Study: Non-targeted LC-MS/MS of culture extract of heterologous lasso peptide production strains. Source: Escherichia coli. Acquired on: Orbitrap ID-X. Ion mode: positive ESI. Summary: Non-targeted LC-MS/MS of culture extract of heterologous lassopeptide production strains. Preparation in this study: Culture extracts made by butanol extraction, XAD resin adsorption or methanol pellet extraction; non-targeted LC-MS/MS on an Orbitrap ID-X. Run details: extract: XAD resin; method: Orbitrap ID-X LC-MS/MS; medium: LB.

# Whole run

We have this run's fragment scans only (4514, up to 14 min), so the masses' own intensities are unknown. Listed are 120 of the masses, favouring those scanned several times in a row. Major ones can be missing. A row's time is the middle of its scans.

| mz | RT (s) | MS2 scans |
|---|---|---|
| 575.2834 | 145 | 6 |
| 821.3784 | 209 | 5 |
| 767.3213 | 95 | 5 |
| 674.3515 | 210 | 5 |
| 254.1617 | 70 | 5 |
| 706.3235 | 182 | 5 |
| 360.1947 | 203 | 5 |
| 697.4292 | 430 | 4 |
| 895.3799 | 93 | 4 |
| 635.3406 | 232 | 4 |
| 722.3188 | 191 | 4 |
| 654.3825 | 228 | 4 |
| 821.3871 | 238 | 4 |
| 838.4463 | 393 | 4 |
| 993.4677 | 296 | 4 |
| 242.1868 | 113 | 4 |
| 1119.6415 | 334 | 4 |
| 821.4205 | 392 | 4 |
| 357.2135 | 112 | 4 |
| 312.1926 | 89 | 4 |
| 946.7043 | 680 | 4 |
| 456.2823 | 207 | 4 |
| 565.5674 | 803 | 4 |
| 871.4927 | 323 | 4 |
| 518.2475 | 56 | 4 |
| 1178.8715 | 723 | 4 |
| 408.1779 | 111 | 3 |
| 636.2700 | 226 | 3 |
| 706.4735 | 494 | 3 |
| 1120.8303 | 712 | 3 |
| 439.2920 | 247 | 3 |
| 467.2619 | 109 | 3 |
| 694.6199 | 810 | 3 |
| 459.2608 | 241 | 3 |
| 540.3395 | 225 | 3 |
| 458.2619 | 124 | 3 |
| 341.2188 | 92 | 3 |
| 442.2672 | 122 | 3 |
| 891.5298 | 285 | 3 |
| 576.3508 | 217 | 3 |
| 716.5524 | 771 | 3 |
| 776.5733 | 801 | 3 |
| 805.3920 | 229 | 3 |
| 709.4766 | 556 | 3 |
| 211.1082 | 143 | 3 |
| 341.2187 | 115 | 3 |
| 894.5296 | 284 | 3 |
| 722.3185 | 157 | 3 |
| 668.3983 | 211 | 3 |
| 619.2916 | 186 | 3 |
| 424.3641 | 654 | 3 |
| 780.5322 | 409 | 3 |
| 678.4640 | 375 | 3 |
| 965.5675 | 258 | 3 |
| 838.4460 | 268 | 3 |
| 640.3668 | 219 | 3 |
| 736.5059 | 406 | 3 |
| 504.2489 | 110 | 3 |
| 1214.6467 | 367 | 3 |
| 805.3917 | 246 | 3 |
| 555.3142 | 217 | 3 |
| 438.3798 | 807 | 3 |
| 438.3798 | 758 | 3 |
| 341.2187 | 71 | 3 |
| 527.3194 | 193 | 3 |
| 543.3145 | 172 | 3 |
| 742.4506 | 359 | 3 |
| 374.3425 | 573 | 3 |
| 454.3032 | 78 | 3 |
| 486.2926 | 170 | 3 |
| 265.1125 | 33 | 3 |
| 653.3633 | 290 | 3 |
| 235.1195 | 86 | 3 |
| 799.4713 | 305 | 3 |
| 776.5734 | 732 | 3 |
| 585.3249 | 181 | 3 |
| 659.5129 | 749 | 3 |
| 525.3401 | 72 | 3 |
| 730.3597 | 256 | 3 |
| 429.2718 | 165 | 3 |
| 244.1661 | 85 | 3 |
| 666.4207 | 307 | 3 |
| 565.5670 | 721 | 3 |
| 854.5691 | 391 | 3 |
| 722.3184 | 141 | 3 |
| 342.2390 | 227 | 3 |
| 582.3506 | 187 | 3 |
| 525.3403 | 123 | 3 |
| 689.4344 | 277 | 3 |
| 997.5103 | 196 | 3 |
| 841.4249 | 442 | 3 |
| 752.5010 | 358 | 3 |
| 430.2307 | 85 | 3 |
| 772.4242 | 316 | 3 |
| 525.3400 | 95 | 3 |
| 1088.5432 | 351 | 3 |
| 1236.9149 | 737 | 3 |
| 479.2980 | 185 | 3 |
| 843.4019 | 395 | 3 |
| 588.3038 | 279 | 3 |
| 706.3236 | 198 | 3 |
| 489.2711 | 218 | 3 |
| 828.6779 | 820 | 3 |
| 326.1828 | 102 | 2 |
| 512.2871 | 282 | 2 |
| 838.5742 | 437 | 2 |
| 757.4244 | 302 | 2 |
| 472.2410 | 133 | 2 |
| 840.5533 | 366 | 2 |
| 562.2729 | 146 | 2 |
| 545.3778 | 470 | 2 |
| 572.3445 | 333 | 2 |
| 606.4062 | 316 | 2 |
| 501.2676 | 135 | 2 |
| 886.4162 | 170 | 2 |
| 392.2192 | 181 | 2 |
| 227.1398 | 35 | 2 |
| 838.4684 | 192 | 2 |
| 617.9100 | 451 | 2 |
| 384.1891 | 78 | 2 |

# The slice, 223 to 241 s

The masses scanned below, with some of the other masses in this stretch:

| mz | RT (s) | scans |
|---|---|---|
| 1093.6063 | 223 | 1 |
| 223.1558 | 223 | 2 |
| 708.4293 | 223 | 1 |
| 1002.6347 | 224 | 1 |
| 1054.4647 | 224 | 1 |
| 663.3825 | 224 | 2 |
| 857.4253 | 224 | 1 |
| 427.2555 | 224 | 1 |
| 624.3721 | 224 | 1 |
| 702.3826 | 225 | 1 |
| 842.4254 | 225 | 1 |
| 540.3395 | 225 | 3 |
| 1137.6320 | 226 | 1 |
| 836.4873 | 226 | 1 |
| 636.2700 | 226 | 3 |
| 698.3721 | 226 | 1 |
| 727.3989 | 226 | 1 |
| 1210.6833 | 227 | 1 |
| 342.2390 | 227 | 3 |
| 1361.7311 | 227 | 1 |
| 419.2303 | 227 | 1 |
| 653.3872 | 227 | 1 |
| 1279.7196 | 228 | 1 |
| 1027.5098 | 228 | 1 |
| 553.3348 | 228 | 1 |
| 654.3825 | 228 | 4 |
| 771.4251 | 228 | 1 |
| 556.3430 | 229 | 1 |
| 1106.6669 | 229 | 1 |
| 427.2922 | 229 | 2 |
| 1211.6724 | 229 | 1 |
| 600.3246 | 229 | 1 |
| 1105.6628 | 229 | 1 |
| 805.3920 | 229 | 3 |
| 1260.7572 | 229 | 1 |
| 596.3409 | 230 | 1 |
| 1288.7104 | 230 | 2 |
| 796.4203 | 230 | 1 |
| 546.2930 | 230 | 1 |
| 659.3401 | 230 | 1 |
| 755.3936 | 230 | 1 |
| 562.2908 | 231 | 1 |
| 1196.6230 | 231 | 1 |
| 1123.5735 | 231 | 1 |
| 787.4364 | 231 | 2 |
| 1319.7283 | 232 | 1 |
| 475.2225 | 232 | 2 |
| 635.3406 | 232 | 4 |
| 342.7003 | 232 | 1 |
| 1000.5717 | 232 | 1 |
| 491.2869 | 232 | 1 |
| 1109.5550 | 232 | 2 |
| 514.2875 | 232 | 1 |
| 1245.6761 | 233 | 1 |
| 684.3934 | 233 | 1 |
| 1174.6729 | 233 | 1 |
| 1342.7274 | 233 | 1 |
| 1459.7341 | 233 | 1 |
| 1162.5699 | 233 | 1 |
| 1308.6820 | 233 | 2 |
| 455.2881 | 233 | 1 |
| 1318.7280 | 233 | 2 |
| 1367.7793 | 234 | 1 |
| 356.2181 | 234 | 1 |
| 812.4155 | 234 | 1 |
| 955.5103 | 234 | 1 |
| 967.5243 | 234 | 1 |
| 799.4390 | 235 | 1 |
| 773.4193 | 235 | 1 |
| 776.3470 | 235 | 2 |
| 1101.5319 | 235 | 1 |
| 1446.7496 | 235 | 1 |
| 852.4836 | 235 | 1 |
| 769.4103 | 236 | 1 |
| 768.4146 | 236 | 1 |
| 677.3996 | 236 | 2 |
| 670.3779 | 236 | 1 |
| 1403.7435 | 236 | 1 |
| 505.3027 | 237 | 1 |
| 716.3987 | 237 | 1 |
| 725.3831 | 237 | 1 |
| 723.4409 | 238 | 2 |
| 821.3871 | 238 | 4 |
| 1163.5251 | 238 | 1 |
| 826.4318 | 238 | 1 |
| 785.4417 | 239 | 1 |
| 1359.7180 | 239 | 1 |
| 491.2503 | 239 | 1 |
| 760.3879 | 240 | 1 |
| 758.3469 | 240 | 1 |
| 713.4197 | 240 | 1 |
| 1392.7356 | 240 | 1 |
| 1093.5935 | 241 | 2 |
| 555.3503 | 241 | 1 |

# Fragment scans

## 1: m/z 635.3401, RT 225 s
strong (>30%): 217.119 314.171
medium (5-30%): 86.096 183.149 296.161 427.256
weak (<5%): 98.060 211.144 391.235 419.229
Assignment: Ion C30H47N6O9+, likely [M+H]+ of C30H46N6O9; structure open. (p = 0.94).
Chance of each structure for C30H46N6O9 [M+H]+:
CC(C)CC(NC(=O)C1CCCN1C(=O)C1CCC(=O)N1)C(=O)N1CCCC1C(=O)N1CCCC1C(=O)NC(C(=O)O)C(C)O (in silico): 0.13
CCC(C)C(NC(=O)C1CCCN1C(=O)C1CCC(=O)N1)C(=O)N1CCCC1C(=O)N1CCCC1C(=O)NC(C(=O)O)C(C)O (in silico): 0.03
other: 0.84
Assigned peaks:
86.096 C5H12N+
183.149 C10H19N2O+
211.144 C11H19N2O2+
217.119 C9H17N2O4+
296.161 C14H22N3O4+
314.171 C14H24N3O5+
391.235 C20H31N4O4+
427.256 C20H35N4O6+

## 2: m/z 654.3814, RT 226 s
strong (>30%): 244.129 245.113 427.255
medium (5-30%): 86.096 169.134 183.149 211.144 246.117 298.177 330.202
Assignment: Ion C30H52N7O9+, likely [M+H]+ of C30H51N7O9; structure open. A better scan would help confirm this. (p = 0.78).
Chance of each structure for C30H51N7O9 [M+H]+:
CCC(C)C(NC(=O)C(N)CC(N)=O)C(=O)N1CCCC1C(=O)N1CCCC1C(=O)NC(CC(C)C)C(=O)NC(C(=O)O)C(C)O: 0.37
CC(C)CC(NC(=O)C1CCCN1C(=O)C1CCCN1C(=O)C(CC(C)C)NC(=O)C(N)CC(N)=O)C(=O)NC(C(=O)O)C(C)O: 0.04
other: 0.59
Assigned peaks:
86.096 C5H12N+
169.134 C9H17N2O+
183.149 C10H19N2O+
211.144 C11H19N2O2+
244.129 C10H18N3O4+
245.113 C10H17N2O5+
427.255 C20H35N4O6+

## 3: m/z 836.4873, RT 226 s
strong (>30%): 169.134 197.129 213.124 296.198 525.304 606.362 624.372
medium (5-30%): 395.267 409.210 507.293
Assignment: Ion C39H66N9O11+, likely [M+H]+ of C39H65N9O11; structure open. (p = 0.78).
Assigned peaks:
169.134 C9H17N2O+
197.129 C10H17N2O2+
213.124 C10H17N2O3+
296.198 C15H26N3O3+

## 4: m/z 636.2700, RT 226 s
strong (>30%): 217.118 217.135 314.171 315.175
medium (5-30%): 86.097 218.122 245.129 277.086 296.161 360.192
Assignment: Ion C29H42N5O9S+, likely [M+H]+ of C29H41N5O9S; structure open. (p = 0.85). Likely class: Polypeptides.
Assigned peaks:
86.097 C5H12N+
217.118 C9H17N2O4+
218.122 C10H20NO2S+
245.129 C14H17N2O2+
296.161 C14H22N3O4+
314.171 C14H24N3O5+

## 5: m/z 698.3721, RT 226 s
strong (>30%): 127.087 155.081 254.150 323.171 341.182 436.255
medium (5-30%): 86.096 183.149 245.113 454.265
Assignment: By mass alone: 127.087 C6H11N2O+, 86.096 C5H12N+. Commonly read as 86.096 (leucine or isoleucine immonium), though other structures fit.

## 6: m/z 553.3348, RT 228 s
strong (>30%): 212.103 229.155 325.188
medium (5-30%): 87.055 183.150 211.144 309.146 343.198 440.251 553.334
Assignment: Ion C26H45N6O7+, likely [M+H]+ of C26H44N6O7; structure open. (p = 0.98).
Assigned peaks:
87.055 C3H7N2O+
183.150 C10H19N2O+
211.144 C11H19N2O2+
212.103 C9H14N3O3+
229.155 C11H21N2O3+
309.146 C15H21N2O5+
325.188 C15H25N4O4+
343.198 C15H27N4O5+
440.251 C20H34N5O6+
553.334 C26H45N6O7+ precursor

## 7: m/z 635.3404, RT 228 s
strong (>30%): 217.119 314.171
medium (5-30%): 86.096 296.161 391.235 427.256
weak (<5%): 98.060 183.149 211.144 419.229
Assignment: Ion C30H47N6O9+, likely [M+H]+ of C30H46N6O9; structure open. (p = 0.94). Likely class: Polypeptides.
Chance of each structure for C30H46N6O9 [M+H]+:
CC(C)CC(NC(=O)C1CCCN1C(=O)C1CCC(=O)N1)C(=O)N1CCCC1C(=O)N1CCCC1C(=O)NC(C(=O)O)C(C)O (in silico): 0.13
CCC(C)C(NC(=O)C1CCCN1C(=O)C1CCC(=O)N1)C(=O)N1CCCC1C(=O)N1CCCC1C(=O)NC(C(=O)O)C(C)O (in silico): 0.03
other: 0.84
Assigned peaks:
86.096 C5H12N+
183.149 C10H19N2O+
217.119 C9H17N2O4+
296.161 C14H22N3O4+
314.171 C14H24N3O5+
391.235 C20H31N4O4+
427.256 C20H35N4O6+

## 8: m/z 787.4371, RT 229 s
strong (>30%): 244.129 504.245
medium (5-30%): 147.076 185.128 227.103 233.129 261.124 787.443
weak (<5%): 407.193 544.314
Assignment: Ion C38H59N8O10+, likely [M+H]+ of C38H58N8O10; structure open. (p = 0.72).
Assigned peaks:
147.076 C5H11N2O3+
185.128 C9H17N2O2+
227.103 C10H15N2O4+
233.129 C13H17N2O2+
244.129 C10H18N3O4+
261.124 C14H17N2O3+
504.245 C24H34N5O7+
787.443 C38H59N8O10+ precursor

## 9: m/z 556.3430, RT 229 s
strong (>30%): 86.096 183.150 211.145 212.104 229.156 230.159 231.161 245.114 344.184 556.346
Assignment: By mass alone: 86.096 C5H12N+. Commonly read as 86.096 (leucine or isoleucine immonium), though other structures fit.

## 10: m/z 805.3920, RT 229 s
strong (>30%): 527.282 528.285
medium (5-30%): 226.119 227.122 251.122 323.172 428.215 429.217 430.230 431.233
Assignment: Ion C37H57N8O10S+, likely [M+H]+ of C37H56N8O10S; structure open. A better scan would help confirm this. (p = 0.86).
Chance of each structure for C37H56N8O10S [M+H]+:
CSCCC(N)C(=O)NC(Cc1ccccc1)C(=O)N1CCCC1C(=O)N1CCCC1C(=O)NC(CCC(N)=O)C(=O)NC(CO)C(=O)NC(C(=O)O)C(C)C (in silico): 0.15
other: 0.85
Assigned peaks:
226.119 C10H16N3O3+

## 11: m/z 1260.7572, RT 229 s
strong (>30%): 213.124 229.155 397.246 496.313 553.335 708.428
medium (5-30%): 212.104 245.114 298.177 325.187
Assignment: Not annotated.

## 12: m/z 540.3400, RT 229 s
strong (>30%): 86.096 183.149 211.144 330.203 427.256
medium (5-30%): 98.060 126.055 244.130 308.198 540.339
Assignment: Ion C26H46N5O7+, likely [M+H]+ of C26H45N5O7; structure open. (p = 1.00). Likely class: Polypeptides.
Chance of each structure for C26H45N5O7 [M+H]+:
CCC(C)C(N)C(=O)N1CCCC1C(=O)N1CCCC1C(=O)NC(CC(C)C)C(=O)NC(C(=O)O)C(C)O: 0.46
CCC(C)C(N)C(=O)N1CCCC1C(=O)N1CCCC1C(=O)NC(C(=O)NC(C(=O)O)C(C)O)C(C)CC (in silico): 0.04
CC(C)CC(N)C(=O)N1CCCC1C(=O)N1CCCC1C(=O)NC(CC(C)C)C(=O)NC(C(=O)O)C(C)O (in silico): 0.03
other: 0.47
Assigned peaks:
86.096 C5H12N+
98.060 C5H8NO+
126.055 C6H8NO2+
183.149 C10H19N2O+
211.144 C11H19N2O2+
244.130 C10H18N3O4+
308.198 C16H26N3O3+
330.203 C15H28N3O5+
427.256 C20H35N4O6+
540.339 C26H46N5O7+ precursor

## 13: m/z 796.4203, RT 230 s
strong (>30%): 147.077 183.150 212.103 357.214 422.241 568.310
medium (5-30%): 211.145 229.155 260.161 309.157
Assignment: Tentative composition C35H58N9O12+. Another ion of the same compound would help confirm this. (p = 0.76).
Assigned peaks:
147.077 C5H11N2O3+
183.150 C10H19N2O+
211.145 C11H19N2O2+
212.103 C9H14N3O3+
229.155 C11H21N2O3+

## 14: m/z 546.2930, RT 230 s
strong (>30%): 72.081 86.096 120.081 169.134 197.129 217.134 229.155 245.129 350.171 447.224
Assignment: Ion C27H40N5O7+, likely [M+H]+ of C27H39N5O7; structure open. (p = 0.95). Likely class: Polypeptides.
Chance of each structure for C27H39N5O7 [M+H]+:
CC(C)C(N)C(=O)N1CCCC1C(=O)N1CCCC1C(=O)NC(Cc1ccccc1)C(=O)NC(CO)C(=O)O (in silico): 0.17
other: 0.83
Assigned peaks:
72.081 C4H10N+
86.096 C5H12N+
120.081 C8H10N+
169.134 C9H17N2O+
197.129 C10H17N2O2+
217.134 C13H17N2O+
229.155 C11H21N2O3+
245.129 C14H17N2O2+
350.171 C17H24N3O5+
447.224 C22H31N4O6+ (C5H9NO lost)

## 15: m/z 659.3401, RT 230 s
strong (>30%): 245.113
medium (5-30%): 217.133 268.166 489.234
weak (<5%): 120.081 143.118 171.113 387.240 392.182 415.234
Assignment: [M+H]+ of C32H46N6O9; probably CC(NC(=O)C(N)C(C)C)C(=O)N1CCCC1C(=O)NC(Cc1ccccc1)C(=O)N1CCCC1C(=O)NC(CCC(=O)O)C(=O)O or a near isomer. (p = 0.79). Likely class: Carboxylic acids and derivatives.
Assigned peaks:
217.133 C13H17N2O+
245.113 C10H17N2O5+
268.166 C13H22N3O3+
489.234 C24H33N4O7+

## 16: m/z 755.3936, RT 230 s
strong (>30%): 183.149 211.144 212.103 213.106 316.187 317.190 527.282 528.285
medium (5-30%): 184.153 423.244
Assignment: Ion C33H55N8O12+, likely [M+H]+ of C33H54N8O12; structure open. (p = 0.89).
Assigned peaks:
183.149 C10H19N2O+
211.144 C11H19N2O2+
212.103 C9H14N3O3+

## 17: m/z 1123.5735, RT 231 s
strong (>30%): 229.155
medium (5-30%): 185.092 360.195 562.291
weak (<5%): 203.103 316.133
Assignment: Tentative composition C48H87N10O16S2+. (p = 0.72).
Assigned peaks:
229.155 C11H21N2O3+

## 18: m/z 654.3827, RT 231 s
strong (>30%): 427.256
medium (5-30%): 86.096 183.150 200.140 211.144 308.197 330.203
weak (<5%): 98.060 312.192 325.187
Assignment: [M+H]+ of C30H51N7O9; a weak lead is CCC(C)C(NC(=O)C(N)CC(N)=O)C(=O)N1CCCC1C(=O)N1CCCC1C(=O)NC(CC(C)C)C(=O)NC(C(=O)O)C(C)O or something close to it. (p = 0.52). Likely class: Polypeptides.
Chance of each structure for C30H51N7O9 [M+H]+:
CCC(C)C(NC(=O)C(N)CC(N)=O)C(=O)N1CCCC1C(=O)N1CCCC1C(=O)NC(CC(C)C)C(=O)NC(C(=O)O)C(C)O: 0.37
CC(C)CC(NC(=O)C1CCCN1C(=O)C1CCCN1C(=O)C(CC(C)C)NC(=O)C(N)CC(N)=O)C(=O)NC(C(=O)O)C(C)O: 0.06
other: 0.57
Assigned peaks:
86.096 C5H12N+
98.060 C5H8NO+
183.150 C10H19N2O+
200.140 C9H18N3O2+
211.144 C11H19N2O2+
308.197 C16H26N3O3+
427.256 C20H35N4O6+

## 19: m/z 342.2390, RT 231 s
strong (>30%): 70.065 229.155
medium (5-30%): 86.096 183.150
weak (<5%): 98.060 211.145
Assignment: Putatively diprotin A (C17H31N3O4, [M+H]+): CCC(C)C(N)C(=O)N1CCCC1C(=O)NC(C(=O)O)C(C)CC Stereochemistry is not determined.
Assigned peaks:
70.065 C4H8N+
86.096 C5H12N+
98.060 C5H8NO+
183.150 C10H19N2O+
211.145 C11H19N2O2+
229.155 C11H21N2O3+

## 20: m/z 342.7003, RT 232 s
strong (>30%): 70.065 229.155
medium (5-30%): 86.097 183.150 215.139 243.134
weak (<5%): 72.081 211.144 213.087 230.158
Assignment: By mass alone: 86.097 C5H12N+, 70.065 C4H8N+. Commonly read as 86.097 (leucine or isoleucine immonium), 70.065 (proline immonium), though other structures fit.

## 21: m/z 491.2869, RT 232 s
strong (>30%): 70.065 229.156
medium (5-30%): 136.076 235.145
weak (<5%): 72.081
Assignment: Tentative composition C25H39N4O6+. (p = 0.89).
Assigned peaks:
70.065 C4H8N+
136.076 C8H10NO+
229.156 C11H21N2O3+

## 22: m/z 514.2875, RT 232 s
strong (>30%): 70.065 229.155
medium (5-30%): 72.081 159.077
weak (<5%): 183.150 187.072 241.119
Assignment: Ion formula C23H40N5O8+; adduct and structure open. (p = 0.99).
Assigned peaks:
70.065 C4H8N+
72.081 C4H10N+
159.077 C6H11N2O3+
229.155 C11H21N2O3+

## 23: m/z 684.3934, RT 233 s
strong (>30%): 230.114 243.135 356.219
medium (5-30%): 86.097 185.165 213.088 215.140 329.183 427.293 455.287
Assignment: Ion C31H54N7O10+, likely [M+H]+ of C31H53N7O10; structure open. (p = 0.97). Likely class: Carboxylic acids and derivatives.
Assigned peaks:
86.097 C5H12N+
185.165 C10H21N2O+
215.140 C10H19N2O3+
329.183 C14H25N4O5+
427.293 C21H39N4O5+

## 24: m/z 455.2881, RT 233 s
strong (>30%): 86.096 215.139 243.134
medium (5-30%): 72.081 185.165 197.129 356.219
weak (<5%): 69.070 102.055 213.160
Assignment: Ion C22H39N4O6+, likely [M+H]+ of C22H38N4O6; structure open. (p = 0.81).
Chance of each structure for C22H38N4O6 [M+H]+:
CCC(C)C1NC(=O)C(CCC(=O)O)NC(=O)C(C(C)CC)NC(=O)C(C(C)C)NC1=O (in silico): 0.05
CCC(C)C1NC(=O)C(CCC(=O)O)NC(=O)C(C(C)C)NC(=O)C(C(C)CC)NC1=O (in silico): 0.03
CCC(C)C1NC(=O)C(CCC(=O)O)NC(=O)C(CC(C)C)NC(=O)C(C(C)C)NC1=O (in silico): 0.03
other: 0.89
Assigned peaks:
72.081 C4H10N+
86.096 C5H12N+
102.055 C4H8NO2+
185.165 C10H21N2O+
197.129 C10H17N2O2+
215.139 C10H19N2O3+
243.134 C11H19N2O4+
356.219 C17H30N3O5+ (C5H9NO lost)

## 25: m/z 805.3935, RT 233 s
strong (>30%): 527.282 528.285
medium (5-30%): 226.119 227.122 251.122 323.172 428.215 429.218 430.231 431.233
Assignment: Ion C37H57N8O10S+, likely [M+H]+ of C37H56N8O10S; structure open. A better scan would help confirm this. (p = 0.87).
Chance of each structure for C37H56N8O10S [M+H]+:
CSCCC(N)C(=O)NC(Cc1ccccc1)C(=O)N1CCCC1C(=O)N1CCCC1C(=O)NC(CCC(N)=O)C(=O)NC(CO)C(=O)NC(C(=O)O)C(C)C (in silico): 0.15
other: 0.85
Assigned peaks:
226.119 C10H16N3O3+

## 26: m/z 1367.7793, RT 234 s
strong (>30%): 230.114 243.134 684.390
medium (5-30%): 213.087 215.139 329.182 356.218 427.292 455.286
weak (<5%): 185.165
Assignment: Elutes with scan 23, and the two masses fit one molecule, C31H53N7O10, as [M+H]+ there and [2M+H]+ here. So this ion is probably C62H107N14O20+.
Assigned peaks:
213.087 C9H13N2O4+
215.139 C10H19N2O3+
230.114 C9H16N3O4+
243.134 C11H19N2O4+
356.218 C17H30N3O5+

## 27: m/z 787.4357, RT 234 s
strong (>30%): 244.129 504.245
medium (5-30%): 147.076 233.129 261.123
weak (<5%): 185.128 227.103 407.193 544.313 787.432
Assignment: Ion C38H59N8O10+, likely [M+H]+ of C38H58N8O10; structure open. (p = 0.73).
Assigned peaks:
147.076 C5H11N2O3+
185.128 C9H17N2O2+
227.103 C10H15N2O4+
233.129 C13H17N2O2+
244.129 C10H18N3O4+
261.123 C14H17N2O3+
504.245 C24H34N5O7+
787.432 C38H59N8O10+ precursor

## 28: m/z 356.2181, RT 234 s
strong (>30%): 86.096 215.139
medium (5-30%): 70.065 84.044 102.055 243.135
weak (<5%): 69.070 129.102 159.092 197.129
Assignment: Tentative composition C17H30N3O5+. Another ion of the same compound would help confirm this. (p = 0.82).
Assigned peaks:
70.065 C4H8N+
84.044 C4H6NO+
86.096 C5H12N+
102.055 C4H8NO2+
215.139 C10H19N2O3+
243.135 C11H19N2O4+

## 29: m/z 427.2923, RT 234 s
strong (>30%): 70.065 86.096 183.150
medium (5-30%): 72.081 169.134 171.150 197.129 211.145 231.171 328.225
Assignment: Ion C21H39N4O5+, likely [M+H]+ of C21H38N4O5; structure open. (p = 0.99).
Assigned peaks:
70.065 C4H8N+
72.081 C4H10N+
86.096 C5H12N+
169.134 C9H17N2O+
171.150 C9H19N2O+
183.150 C10H19N2O+
197.129 C10H17N2O2+
211.145 C11H19N2O2+
231.171 C11H23N2O3+

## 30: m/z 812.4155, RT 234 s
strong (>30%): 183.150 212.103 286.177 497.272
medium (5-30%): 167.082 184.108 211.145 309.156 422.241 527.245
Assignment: Ion C35H58N9O13+, likely [M+H]+ of C35H57N9O13; structure open. (p = 0.82).
Assigned peaks:
167.082 C8H11N2O2+
183.150 C10H19N2O+
184.108 C8H14N3O2+
211.145 C11H19N2O2+
212.103 C9H14N3O3+

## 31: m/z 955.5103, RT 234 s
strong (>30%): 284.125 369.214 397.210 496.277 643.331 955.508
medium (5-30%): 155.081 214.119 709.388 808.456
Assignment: By mass alone: 155.081 C7H11N2O2+.

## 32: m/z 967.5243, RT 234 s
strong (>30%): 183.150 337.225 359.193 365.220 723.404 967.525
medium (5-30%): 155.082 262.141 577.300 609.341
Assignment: Tentative composition C50H72N8NaO10+. Another ion of the same compound would help confirm this. (p = 0.55).
Assigned peaks:
155.082 C7H11N2O2+
183.150 C10H19N2O+
967.525 C50H72N8NaO10+ precursor

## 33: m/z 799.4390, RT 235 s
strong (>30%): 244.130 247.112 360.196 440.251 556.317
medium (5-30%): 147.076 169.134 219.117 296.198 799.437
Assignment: By mass alone: 169.134 C9H17N2O+, 147.076 C5H11N2O3+.

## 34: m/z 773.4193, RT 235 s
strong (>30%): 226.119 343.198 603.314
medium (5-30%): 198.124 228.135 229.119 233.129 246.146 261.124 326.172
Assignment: Ion C35H58N8NaO10+, likely [M+Na]+ of C35H58N8O10; structure open. Another ion of the same compound would help confirm this. (p = 0.71).
Assigned peaks:
198.124 C9H16N3O2+
226.119 C10H16N3O3+
228.135 C10H18N3O3+
261.124 C14H17N2O3+

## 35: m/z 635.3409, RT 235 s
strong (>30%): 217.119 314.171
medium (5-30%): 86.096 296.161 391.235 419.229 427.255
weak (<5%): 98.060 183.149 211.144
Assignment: Ion C30H47N6O9+, likely [M+H]+ of C30H46N6O9; structure open. (p = 0.94). Likely class: Polypeptides.
Chance of each structure for C30H46N6O9 [M+H]+:
CC(C)CC(NC(=O)C1CCCN1C(=O)C1CCC(=O)N1)C(=O)N1CCCC1C(=O)N1CCCC1C(=O)NC(C(=O)O)C(C)O (in silico): 0.13
CCC(C)C(NC(=O)C1CCCN1C(=O)C1CCC(=O)N1)C(=O)N1CCCC1C(=O)N1CCCC1C(=O)NC(C(=O)O)C(C)O (in silico): 0.03
other: 0.84
Assigned peaks:
86.096 C5H12N+
183.149 C10H19N2O+
211.144 C11H19N2O2+
217.119 C9H17N2O4+
296.161 C14H22N3O4+
314.171 C14H24N3O5+
427.255 C20H35N4O6+

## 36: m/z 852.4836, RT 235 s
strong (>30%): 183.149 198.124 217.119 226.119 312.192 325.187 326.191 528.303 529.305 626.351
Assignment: Unknown.

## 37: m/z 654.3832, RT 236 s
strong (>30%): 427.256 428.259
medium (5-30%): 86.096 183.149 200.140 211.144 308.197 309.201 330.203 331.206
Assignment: [M+H]+ of C30H51N7O9; a weak lead is CCC(C)C(NC(=O)C(N)CC(N)=O)C(=O)N1CCCC1C(=O)N1CCCC1C(=O)NC(CC(C)C)C(=O)NC(C(=O)O)C(C)O or something close to it. (p = 0.52). Likely class: Polypeptides.
Chance of each structure for C30H51N7O9 [M+H]+:
CCC(C)C(NC(=O)C(N)CC(N)=O)C(=O)N1CCCC1C(=O)N1CCCC1C(=O)NC(CC(C)C)C(=O)NC(C(=O)O)C(C)O: 0.37
CC(C)CC(NC(=O)C1CCCN1C(=O)C1CCCN1C(=O)C(CC(C)C)NC(=O)C(N)CC(N)=O)C(=O)NC(C(=O)O)C(C)O: 0.06
other: 0.57
Assigned peaks:
86.096 C5H12N+
183.149 C10H19N2O+
200.140 C9H18N3O2+
211.144 C11H19N2O2+
308.197 C16H26N3O3+
331.206 C24H27O+
427.256 C20H35N4O6+

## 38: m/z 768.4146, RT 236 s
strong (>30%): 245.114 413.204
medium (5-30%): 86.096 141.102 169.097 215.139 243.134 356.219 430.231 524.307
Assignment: Tentative composition C35H58N7O12+. (p = 0.71).
Assigned peaks:
86.096 C5H12N+
141.102 C7H13N2O+
169.097 C8H13N2O2+
215.139 C10H19N2O3+
413.204 C18H29N4O7+

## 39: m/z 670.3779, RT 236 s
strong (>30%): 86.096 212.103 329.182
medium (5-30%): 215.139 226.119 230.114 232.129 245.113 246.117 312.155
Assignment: By mass alone: 86.096 C5H12N+. Commonly read as 86.096 (leucine or isoleucine immonium), though other structures fit.

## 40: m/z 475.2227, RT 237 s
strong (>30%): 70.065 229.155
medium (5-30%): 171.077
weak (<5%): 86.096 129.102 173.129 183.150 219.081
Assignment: Ion formula C20H35N4O7S+; adduct and structure open. (p = 1.00).
Assigned peaks:
70.065 C4H8N+
171.077 C7H11N2O3+
229.155 C11H21N2O3+

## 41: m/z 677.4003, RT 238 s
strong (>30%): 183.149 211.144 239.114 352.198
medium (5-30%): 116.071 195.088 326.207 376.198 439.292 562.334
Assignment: Ion C32H53N8O8+, likely [M+H]+ of C32H52N8O8; structure open. (p = 0.97). Likely class: Polypeptides.
Assigned peaks:
116.071 C5H10NO2+
183.149 C10H19N2O+
195.088 C8H11N4O2+
211.144 C11H19N2O2+
239.114 C10H15N4O3+
326.207 C16H28N3O4+
562.334 C27H44N7O6+

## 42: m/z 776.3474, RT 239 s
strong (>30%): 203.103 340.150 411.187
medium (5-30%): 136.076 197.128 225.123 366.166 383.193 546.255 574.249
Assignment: Ion C35H50N7O13+, likely [M+H]+ of C35H49N7O13; structure open. (p = 0.95). Likely class: Polypeptides.
Chance of each structure for C35H49N7O13 [M+H]+:
CC(C)CC(NC(=O)C1CCC(=O)N1)C(=O)NC(CC(=O)O)C(=O)NC(C)C(=O)NC(Cc1ccc(O)cc1)C(=O)N1CCCC1C(=O)NC(CO)C(=O)O (in silico): 0.10
other: 0.90
Assigned peaks:
136.076 C8H10NO+
197.128 C10H17N2O2+
203.103 C8H15N2O4+
225.123 C11H17N2O3+
340.150 C15H22N3O6+
366.166 C17H24N3O6+

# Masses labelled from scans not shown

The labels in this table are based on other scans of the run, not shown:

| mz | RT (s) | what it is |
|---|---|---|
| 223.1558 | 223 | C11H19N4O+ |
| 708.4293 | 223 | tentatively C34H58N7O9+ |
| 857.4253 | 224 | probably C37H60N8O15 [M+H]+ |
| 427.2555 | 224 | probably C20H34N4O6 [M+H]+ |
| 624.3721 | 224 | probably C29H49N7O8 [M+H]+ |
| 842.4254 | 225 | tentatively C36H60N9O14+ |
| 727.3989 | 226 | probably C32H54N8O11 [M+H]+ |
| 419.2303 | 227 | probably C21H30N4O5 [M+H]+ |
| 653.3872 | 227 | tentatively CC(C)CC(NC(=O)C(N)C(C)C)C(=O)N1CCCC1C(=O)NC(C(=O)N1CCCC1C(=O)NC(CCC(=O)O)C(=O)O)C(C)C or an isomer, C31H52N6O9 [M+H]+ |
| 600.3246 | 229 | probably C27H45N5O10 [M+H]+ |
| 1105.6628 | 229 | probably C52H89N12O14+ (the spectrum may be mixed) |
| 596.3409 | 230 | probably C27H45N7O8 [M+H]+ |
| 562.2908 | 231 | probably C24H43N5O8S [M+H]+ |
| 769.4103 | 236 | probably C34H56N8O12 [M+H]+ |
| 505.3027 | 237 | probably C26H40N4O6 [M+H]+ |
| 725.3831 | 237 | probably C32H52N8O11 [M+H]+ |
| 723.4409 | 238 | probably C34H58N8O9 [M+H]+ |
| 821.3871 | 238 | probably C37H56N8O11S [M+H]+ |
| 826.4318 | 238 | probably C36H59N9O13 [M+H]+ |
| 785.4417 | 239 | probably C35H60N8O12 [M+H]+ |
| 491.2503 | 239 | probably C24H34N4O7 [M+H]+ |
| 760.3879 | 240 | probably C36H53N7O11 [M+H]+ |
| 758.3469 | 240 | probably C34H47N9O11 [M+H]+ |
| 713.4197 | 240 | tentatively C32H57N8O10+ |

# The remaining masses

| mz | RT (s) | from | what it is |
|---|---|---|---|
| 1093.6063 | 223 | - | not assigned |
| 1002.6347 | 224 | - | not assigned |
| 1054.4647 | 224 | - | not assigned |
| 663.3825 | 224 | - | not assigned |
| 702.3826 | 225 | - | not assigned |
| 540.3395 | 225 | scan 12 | probably C26H45N5O7 [M+H]+ |
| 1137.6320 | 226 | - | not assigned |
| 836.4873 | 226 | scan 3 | probably C39H65N9O11 [M+H]+ |
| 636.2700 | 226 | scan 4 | probably C29H41N5O9S [M+H]+ |
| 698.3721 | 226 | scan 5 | not assigned |
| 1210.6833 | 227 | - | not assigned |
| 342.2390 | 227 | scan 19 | putatively diprotin A or an isomer, C17H31N3O4 [M+H]+ |
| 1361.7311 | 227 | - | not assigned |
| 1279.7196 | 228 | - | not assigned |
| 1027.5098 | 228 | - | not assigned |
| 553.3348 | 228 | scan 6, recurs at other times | probably C26H44N6O7 [M+H]+ (perhaps background, or a peak's tail) |
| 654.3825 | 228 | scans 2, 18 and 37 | tentatively CCC(C)C(NC(=O)C(N)CC(N)=O)C(=O)N1CCCC1C(=O)N1CCCC1C(=O)NC(CC(C)C)C(=O)NC(C(=O)O)C(C)O or an isomer, C30H51N7O9 [M+H]+ |
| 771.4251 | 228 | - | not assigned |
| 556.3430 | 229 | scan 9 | not assigned |
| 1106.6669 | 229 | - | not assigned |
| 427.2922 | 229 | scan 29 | probably C21H38N4O5 [M+H]+ |
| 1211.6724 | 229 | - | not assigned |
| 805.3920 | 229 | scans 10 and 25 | probably C37H56N8O10S [M+H]+ |
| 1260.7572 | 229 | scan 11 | not assigned |
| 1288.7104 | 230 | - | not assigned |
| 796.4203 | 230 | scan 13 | tentatively C35H58N9O12+ |
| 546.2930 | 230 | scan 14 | probably C27H39N5O7 [M+H]+ |
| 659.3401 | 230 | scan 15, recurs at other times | likely CC(NC(=O)C(N)C(C)C)C(=O)N1CCCC1C(=O)NC(Cc1ccccc1)C(=O)N1CCCC1C(=O)NC(CCC(=O)O)C(=O)O or an isomer, C32H46N6O9 [M+H]+ (perhaps background, or a peak's tail) |
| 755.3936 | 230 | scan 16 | probably C33H54N8O12 [M+H]+ |
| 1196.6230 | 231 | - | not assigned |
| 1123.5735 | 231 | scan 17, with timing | probably [2M+H]+ of the molecule that gives 562.2908 (C24H43N5O8S) |
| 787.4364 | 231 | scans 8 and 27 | probably C38H58N8O10 [M+H]+ |
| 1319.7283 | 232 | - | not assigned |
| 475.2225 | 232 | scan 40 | C20H35N4O7S+ |
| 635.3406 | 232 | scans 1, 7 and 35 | probably C30H46N6O9 [M+H]+ |
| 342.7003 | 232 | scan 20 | not assigned |
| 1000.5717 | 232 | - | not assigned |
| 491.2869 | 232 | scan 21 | tentatively C25H39N4O6+ |
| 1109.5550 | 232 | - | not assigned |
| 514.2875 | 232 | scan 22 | C23H40N5O8+ |
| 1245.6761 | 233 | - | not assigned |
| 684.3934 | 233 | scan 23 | probably C31H53N7O10 [M+H]+ |
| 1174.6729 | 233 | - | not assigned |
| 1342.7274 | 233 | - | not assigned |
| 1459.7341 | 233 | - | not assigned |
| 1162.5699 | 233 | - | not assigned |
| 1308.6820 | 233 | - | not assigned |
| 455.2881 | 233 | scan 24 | probably C22H38N4O6 [M+H]+ |
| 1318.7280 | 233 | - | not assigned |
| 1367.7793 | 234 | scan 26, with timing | probably [2M+H]+ of the molecule that gives 684.3934 (C31H53N7O10) |
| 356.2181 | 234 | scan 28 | tentatively C17H30N3O5+ |
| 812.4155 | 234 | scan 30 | probably C35H57N9O13 [M+H]+ |
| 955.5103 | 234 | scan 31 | not assigned |
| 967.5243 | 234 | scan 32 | tentatively C50H72N8NaO10+ |
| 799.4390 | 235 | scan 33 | not assigned |
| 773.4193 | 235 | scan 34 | probably C35H58N8O10 [M+Na]+ |
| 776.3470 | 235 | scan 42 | probably C35H49N7O13 [M+H]+ |
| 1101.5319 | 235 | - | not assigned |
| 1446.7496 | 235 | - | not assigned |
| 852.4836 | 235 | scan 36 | not assigned |
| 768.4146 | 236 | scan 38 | tentatively C35H58N7O12+ |
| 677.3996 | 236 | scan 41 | probably C32H52N8O8 [M+H]+ |
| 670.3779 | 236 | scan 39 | not assigned |
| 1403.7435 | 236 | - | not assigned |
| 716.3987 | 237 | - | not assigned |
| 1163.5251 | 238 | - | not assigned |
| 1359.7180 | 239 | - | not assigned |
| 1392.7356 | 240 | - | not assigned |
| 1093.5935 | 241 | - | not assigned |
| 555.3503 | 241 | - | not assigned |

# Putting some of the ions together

- At 231 s, 2 masses probably come from one molecule, C24H43N5O8S: 562.2908 [M+H]+ and 1123.5735 [2M+H]+.
- At 233 s, 2 masses probably come from one molecule, C31H53N7O10: 684.3934 [M+H]+ and 1367.7793 [2M+H]+.